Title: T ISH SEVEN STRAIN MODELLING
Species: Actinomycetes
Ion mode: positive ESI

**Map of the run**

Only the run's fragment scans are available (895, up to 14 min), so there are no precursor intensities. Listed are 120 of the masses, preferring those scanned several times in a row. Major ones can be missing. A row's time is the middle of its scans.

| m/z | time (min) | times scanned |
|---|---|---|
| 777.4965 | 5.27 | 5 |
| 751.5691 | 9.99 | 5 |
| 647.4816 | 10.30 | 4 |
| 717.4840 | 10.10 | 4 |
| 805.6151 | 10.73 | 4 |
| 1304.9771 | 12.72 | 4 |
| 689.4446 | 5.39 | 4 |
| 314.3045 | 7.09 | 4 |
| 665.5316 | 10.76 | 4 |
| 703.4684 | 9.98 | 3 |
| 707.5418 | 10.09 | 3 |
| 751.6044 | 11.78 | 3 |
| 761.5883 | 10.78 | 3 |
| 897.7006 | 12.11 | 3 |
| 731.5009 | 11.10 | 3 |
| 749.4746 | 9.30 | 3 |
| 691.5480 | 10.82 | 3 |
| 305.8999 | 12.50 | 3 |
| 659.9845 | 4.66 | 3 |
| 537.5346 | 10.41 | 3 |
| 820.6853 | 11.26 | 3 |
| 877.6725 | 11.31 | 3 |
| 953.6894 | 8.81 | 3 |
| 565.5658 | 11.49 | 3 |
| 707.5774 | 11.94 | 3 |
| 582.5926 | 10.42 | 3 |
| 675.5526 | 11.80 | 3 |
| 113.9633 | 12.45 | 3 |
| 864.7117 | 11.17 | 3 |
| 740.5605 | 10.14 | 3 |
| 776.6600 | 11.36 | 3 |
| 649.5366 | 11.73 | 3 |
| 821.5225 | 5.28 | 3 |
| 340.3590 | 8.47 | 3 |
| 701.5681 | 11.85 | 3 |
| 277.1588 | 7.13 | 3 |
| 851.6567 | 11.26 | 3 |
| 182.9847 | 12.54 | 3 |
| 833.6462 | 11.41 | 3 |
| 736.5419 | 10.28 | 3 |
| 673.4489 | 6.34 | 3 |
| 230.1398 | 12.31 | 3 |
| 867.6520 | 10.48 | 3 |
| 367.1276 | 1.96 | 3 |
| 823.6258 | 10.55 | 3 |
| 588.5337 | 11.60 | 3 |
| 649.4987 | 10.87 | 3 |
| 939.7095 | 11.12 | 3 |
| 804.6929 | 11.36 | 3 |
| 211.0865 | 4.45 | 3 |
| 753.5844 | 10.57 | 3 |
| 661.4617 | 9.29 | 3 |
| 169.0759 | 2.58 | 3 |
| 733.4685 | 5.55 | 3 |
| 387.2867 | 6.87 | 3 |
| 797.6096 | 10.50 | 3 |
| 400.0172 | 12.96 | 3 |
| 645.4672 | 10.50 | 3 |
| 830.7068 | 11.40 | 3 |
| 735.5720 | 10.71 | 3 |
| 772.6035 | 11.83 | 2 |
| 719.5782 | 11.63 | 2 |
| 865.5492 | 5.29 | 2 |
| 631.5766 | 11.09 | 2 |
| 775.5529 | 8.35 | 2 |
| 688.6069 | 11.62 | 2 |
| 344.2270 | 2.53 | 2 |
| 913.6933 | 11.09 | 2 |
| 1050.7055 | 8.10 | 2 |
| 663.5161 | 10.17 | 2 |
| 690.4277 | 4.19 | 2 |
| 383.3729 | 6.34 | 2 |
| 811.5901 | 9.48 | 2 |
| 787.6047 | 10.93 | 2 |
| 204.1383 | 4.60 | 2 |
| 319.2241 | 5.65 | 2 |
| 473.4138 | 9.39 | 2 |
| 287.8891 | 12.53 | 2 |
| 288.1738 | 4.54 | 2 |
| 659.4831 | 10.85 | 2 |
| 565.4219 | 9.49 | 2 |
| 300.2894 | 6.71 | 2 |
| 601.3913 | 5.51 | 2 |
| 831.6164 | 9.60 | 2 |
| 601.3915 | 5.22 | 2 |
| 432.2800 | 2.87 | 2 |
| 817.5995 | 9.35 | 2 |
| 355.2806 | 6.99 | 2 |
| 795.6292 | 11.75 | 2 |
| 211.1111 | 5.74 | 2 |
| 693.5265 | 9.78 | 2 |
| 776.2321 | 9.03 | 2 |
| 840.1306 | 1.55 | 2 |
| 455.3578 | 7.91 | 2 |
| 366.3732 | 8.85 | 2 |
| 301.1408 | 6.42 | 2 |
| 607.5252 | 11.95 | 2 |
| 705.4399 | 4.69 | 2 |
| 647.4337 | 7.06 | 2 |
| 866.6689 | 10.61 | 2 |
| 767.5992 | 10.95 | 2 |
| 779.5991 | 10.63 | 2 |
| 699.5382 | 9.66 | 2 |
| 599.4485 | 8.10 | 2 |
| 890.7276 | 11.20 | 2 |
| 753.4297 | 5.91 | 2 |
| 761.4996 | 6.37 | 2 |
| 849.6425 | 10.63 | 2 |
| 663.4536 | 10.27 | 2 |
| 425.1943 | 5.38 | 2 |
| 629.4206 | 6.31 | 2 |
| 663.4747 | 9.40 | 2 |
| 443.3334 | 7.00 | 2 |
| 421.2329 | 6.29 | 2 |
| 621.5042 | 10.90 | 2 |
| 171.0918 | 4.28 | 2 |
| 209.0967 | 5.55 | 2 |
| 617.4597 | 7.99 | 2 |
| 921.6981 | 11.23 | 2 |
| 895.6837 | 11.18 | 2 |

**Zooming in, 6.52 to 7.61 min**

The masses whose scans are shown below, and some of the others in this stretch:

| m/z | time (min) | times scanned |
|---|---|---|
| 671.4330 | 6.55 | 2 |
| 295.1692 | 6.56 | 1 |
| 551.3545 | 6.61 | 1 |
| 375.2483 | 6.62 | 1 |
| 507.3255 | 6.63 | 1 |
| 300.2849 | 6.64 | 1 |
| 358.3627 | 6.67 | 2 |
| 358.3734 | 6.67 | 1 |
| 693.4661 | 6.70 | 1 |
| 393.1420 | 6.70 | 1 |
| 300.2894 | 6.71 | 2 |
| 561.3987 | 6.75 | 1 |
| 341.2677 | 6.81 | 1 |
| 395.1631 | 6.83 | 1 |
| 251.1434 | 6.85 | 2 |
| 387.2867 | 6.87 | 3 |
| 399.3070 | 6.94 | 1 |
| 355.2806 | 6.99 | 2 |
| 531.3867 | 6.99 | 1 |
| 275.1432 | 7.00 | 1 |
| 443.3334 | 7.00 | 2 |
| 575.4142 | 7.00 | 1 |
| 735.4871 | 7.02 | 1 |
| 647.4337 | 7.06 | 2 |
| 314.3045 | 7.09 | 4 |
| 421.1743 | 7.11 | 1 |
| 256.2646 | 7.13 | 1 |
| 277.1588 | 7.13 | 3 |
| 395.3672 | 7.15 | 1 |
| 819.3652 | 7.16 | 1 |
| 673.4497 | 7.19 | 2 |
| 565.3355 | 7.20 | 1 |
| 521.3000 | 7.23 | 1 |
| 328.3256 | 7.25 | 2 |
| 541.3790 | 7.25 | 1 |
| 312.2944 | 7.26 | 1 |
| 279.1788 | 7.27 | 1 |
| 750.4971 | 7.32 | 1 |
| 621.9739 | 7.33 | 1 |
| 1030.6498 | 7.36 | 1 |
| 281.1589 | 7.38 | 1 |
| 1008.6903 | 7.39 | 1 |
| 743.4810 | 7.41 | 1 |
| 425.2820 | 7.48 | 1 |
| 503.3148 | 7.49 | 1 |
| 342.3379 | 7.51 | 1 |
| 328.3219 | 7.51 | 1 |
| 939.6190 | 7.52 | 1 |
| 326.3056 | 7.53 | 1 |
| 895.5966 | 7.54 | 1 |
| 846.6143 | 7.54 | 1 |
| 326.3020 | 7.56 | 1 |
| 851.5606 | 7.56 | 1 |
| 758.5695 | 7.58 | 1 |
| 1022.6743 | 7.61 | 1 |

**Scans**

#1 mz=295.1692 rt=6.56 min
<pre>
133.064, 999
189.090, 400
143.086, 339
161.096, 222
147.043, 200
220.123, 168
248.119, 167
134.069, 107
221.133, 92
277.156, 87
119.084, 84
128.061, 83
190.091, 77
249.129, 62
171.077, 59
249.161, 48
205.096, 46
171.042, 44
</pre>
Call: Composition C20H23O2+; not identified further. Confidence 1.00.
Peak assignments:
  m/z 277.156 C20H21O+ loss of H2O
  m/z 249.129 C18H17O+ loss of C2H6O
  m/z 221.133 C17H17+ loss of C3H6O2
  m/z 189.090 C12H13O2+
  m/z 171.042 C11H7O2+
  m/z 161.096 C11H13O+
  m/z 147.043 C9H7O2+
  m/z 143.086 C11H11+
  m/z 133.064 C9H9O+
  m/z 119.084 C9H11+

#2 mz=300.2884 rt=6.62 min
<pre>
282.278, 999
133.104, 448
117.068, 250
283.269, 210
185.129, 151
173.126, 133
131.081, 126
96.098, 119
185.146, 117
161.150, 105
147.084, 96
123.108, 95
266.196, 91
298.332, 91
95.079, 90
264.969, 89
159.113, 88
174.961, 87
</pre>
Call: Best ion formula, uncertain: C18H38NO2+. Much of the strong signal is not assigned to this ion.

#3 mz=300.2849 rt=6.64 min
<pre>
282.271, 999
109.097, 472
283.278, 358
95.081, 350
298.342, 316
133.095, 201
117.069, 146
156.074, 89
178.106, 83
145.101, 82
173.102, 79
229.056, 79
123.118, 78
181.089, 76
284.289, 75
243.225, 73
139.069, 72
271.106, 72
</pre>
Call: No confident formula. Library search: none.

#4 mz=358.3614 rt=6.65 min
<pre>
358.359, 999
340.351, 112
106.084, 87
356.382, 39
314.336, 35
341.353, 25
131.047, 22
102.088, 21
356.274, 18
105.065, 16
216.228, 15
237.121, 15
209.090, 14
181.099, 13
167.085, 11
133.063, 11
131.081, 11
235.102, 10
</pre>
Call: Losses from the precursor: H2O to 340.351. Fragments with one fitting formula: 105.065 C3H9N2O2+. No confident formula. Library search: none.

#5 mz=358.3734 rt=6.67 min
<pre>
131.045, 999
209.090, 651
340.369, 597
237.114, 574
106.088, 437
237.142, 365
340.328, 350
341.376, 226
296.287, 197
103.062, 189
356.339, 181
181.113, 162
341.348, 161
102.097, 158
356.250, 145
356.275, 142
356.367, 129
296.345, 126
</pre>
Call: Losses from the precursor: NH3 to 341.348. No confident formula. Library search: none.

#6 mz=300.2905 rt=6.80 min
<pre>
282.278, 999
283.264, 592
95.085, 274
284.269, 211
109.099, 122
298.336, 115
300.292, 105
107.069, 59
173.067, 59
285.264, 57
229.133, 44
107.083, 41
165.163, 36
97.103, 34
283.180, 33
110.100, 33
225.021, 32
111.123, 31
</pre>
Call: [M+H]+ of C18H37NO2; a weak lead is Palmitoylethanolamide, CCCCCCCCCCCCCCCC(=O)NCCO or something close to it. Confidence 0.70. Likely class: Organonitrogen compounds. A better scan would help confirm this.
Peak assignments:
  m/z 300.292 C18H38NO2+ (precursor)
  m/z 283.264 C18H35O2+ loss of NH3
  m/z 282.278 C18H36NO+ loss of H2O
  m/z 95.085 C7H11+

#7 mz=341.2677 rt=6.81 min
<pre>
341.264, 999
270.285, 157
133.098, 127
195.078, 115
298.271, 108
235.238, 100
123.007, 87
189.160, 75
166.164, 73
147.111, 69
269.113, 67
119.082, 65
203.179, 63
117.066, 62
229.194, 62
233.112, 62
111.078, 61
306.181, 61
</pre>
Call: No confident formula. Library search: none.

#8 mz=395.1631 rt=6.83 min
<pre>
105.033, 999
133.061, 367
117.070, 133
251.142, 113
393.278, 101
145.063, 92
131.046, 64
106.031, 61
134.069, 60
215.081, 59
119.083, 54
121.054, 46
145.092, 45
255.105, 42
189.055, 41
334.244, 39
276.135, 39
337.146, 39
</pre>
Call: Fragments with one fitting formula: 117.070 C9H9+. Formula candidates: C19H27N2O5S+ 0.15. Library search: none.

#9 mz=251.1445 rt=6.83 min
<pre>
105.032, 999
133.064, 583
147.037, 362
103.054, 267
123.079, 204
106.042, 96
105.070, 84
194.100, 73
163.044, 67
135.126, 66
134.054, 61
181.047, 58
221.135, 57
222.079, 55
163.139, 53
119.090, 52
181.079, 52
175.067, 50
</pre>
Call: Fragments with one fitting formula: 105.070 C8H9+, 103.054 C8H7+. No confident formula. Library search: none.

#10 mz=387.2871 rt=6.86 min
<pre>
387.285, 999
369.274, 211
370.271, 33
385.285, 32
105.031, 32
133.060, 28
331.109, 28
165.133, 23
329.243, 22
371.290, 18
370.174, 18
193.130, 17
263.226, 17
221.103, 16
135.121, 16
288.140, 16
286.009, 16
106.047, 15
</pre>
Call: Losses from the precursor: H2O to 369.274. Formula candidates: C20H39N2O5+ 0.19. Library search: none.

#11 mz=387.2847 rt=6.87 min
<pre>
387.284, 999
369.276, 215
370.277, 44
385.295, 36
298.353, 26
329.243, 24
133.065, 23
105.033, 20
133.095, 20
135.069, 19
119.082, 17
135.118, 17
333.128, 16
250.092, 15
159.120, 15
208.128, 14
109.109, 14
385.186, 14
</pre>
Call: Best ion formula, uncertain: C20H39N2O5+. Confidence 0.57.
Candidates for C20H38N2O5 [M+H]+, with the chance of each:
  Neoenactin B2, CC(C)CCCCC(=O)CCCCCCC(=O)CCN(O)C(=O)C(N)CO (14%)
  Neoenactin B1, CCC(C)CCCC(=O)CCCCCCC(=O)CCN(O)C(=O)C(N)CO (7%)
  none of these (79%)
Peak assignments:
  m/z 387.284 C20H39N2O5+ (precursor)
  m/z 369.276 C20H37N2O4+ loss of H2O
  m/z 329.243 C17H33N2O4+ loss of C3H6O
  m/z 133.065 C9H9O+
  m/z 119.082 C4H11N2O2+
  m/z 105.033 C7H5O+

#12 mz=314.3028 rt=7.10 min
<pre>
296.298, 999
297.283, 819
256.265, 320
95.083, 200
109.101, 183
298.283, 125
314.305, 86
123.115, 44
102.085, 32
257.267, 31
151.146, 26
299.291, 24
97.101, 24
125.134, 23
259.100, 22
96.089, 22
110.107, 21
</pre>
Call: Best ion formula, uncertain: C19H40NO2+. A better scan would help confirm this.

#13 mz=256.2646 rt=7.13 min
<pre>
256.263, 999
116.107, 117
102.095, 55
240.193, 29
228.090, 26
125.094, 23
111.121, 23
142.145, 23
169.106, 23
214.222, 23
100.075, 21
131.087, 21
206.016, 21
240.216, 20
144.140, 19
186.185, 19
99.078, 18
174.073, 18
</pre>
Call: Best ion formula, uncertain: C16H34NO+. A better scan would help confirm this.

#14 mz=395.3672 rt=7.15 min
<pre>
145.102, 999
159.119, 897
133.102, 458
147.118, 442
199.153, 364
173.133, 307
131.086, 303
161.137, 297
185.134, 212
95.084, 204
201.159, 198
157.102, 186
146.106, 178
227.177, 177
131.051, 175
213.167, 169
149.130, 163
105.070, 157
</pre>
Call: Best ion formula, uncertain: C29H47+. A better scan would help confirm this. Much of the strong signal is not assigned to this ion.

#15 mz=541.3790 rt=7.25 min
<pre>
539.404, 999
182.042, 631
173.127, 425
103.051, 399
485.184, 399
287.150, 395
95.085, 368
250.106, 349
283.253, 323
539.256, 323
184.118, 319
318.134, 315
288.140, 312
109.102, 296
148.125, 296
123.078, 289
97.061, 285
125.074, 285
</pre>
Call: Fragments with one fitting formula: 109.102 C8H13+. No confident formula. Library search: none.

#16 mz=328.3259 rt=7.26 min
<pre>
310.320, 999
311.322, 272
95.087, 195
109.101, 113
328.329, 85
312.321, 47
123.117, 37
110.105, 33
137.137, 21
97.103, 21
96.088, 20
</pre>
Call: Fragments with one fitting formula: 109.101 C8H13+, 95.087 C7H11+. No confident formula. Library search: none.

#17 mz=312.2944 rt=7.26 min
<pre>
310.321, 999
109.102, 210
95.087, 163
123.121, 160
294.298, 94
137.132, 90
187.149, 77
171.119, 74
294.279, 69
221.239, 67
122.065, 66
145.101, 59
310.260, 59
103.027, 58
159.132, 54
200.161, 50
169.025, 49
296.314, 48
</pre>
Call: Fragments with one fitting formula: 109.102 C8H13+. No confident formula. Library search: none.

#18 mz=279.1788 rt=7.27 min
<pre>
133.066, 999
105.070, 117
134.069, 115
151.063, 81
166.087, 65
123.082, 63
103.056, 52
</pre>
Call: Fragments with one fitting formula: 105.070 C8H9+. Formula candidates: C13H27O6+ 0.36. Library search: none.

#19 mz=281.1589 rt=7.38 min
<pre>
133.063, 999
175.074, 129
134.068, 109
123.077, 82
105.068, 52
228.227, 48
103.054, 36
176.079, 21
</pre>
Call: Formula candidates: C12H25O7+ 0.50. If right, neutral C12H24O7, [M+H]+. Under C12H25O7+: assigned product ions: 133.063 C9H9O+, 105.068 C8H9+. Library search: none.

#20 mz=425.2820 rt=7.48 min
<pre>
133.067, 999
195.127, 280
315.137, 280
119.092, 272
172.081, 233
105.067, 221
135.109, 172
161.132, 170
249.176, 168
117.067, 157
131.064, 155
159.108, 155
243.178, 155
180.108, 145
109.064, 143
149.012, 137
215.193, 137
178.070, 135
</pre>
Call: Fragments with one fitting formula: 161.132 C12H17+. No confident formula. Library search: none.

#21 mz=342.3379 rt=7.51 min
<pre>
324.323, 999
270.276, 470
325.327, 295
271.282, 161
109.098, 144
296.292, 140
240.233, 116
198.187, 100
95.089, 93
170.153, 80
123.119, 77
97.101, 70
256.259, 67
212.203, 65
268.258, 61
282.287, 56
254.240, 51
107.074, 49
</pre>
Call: Ion C21H44NO2+, likely [M+H]+ of C21H43NO2; structure open. Confidence 0.76.
Peak assignments:
  m/z 324.323 C21H42NO+ loss of H2O
  m/z 296.292 C19H38NO+ loss of C2H6O
  m/z 240.233 C15H30NO+
  m/z 170.153 C10H20NO+
  m/z 97.101 C7H13+

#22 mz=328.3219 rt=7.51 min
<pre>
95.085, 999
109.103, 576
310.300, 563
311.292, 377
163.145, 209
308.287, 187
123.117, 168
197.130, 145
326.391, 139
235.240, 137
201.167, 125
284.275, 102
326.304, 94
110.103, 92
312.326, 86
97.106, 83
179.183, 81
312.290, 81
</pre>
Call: Best ion formula, uncertain: C20H42NO2+. Much of the strong signal is not assigned to this ion.

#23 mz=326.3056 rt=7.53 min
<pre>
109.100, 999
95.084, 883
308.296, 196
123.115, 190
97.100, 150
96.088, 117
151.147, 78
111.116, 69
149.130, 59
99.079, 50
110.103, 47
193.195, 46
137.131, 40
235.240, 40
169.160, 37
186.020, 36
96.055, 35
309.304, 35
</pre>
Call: Ion C20H40NO2+, likely [M+H]+ of C20H39NO2; structure open. Confidence 0.84.
Peak assignments:
  m/z 308.296 C20H38NO+ loss of H2O
  m/z 235.240 C17H31+ loss of C3H9NO2
  m/z 193.195 C14H25+
  m/z 151.147 C11H19+
  m/z 137.131 C10H17+
  m/z 111.116 C8H15+
  m/z 109.100 C8H13+
  m/z 97.100 C7H13+
  m/z 95.084 C7H11+

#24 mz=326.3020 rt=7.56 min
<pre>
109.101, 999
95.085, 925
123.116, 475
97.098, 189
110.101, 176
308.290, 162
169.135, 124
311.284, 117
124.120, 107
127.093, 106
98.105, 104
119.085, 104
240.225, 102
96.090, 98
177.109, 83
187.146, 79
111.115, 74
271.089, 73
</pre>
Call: Ion C20H40NO2+, likely [M+H]+ of C20H39NO2; structure open. A better scan would help confirm this. Confidence 0.77.
Peak assignments:
  m/z 123.116 C9H15+
  m/z 119.085 C9H11+
  m/z 109.101 C8H13+
  m/z 95.085 C7H11+

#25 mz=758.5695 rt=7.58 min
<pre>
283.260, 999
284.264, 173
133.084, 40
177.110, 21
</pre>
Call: Likely CCCCCCCCCCCCCCCC(=O)OCCOCCOCCOCCOCCOCCOCCOCCOCCOCCOCCO or a close isomer (C38H76O13, [M+NH4]+). Confidence 0.72. Likely class: Fatty Acyls.
Peak assignments:
  m/z 283.260 C18H35O2+
  m/z 133.084 C6H13O3+

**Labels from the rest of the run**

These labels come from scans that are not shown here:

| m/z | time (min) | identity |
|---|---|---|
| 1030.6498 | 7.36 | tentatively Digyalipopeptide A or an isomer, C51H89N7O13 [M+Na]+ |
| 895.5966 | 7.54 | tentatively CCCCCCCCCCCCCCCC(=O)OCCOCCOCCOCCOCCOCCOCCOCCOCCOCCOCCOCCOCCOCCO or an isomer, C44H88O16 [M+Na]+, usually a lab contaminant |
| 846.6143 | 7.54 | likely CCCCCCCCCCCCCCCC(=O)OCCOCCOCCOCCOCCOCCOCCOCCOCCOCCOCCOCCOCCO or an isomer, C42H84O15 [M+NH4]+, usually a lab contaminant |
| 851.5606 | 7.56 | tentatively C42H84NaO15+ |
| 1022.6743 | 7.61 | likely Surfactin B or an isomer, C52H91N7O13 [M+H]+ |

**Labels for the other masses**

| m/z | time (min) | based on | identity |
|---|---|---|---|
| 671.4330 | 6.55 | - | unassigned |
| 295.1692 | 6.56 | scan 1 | C20H23O2+ |
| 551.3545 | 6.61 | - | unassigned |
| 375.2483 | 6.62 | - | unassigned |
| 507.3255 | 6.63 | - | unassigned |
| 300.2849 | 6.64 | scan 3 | unassigned |
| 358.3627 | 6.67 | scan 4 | unassigned |
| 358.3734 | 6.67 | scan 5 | unassigned |
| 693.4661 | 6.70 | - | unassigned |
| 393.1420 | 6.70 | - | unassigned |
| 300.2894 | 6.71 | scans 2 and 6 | tentatively Palmitoylethanolamide or an isomer, C18H37NO2 [M+H]+ |
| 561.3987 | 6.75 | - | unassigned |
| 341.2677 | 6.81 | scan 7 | unassigned |
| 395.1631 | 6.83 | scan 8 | unassigned |
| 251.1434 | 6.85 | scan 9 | unassigned |
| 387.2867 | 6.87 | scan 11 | tentatively C20H39N2O5+ |
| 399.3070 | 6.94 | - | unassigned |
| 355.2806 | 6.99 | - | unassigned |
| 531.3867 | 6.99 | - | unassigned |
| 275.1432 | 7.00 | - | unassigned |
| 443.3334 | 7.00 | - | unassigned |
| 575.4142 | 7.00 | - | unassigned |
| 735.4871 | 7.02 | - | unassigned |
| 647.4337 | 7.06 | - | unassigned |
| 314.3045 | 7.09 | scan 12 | tentatively C19H40NO2+ |
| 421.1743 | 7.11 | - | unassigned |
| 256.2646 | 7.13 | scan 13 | tentatively C16H34NO+ |
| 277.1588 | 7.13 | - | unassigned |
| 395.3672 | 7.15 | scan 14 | tentatively C29H47+ (the spectrum may be mixed) |
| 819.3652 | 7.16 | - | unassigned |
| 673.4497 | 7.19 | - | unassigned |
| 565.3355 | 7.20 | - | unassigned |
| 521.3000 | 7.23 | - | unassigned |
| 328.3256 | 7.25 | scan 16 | unassigned |
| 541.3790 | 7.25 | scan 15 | unassigned |
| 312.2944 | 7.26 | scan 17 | unassigned |
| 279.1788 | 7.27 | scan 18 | unassigned |
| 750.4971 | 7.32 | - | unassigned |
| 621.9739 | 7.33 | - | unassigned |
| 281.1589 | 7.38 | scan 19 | unassigned |
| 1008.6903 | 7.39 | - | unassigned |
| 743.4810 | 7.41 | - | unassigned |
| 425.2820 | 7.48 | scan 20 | unassigned |
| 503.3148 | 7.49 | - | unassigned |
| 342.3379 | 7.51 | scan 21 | probably C21H43NO2 [M+H]+ |
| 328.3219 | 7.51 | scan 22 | tentatively C20H42NO2+ (the spectrum may be mixed) |
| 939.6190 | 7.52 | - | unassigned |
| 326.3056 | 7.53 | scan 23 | probably C20H39NO2 [M+H]+ |
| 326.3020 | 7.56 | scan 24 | probably C20H39NO2 [M+H]+ |
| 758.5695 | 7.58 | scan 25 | likely CCCCCCCCCCCCCCCC(=O)OCCOCCOCCOCCOCCOCCOCCOCCOCCOCCOCCO or an isomer, C38H76O13 [M+NH4]+, usually a lab contaminant |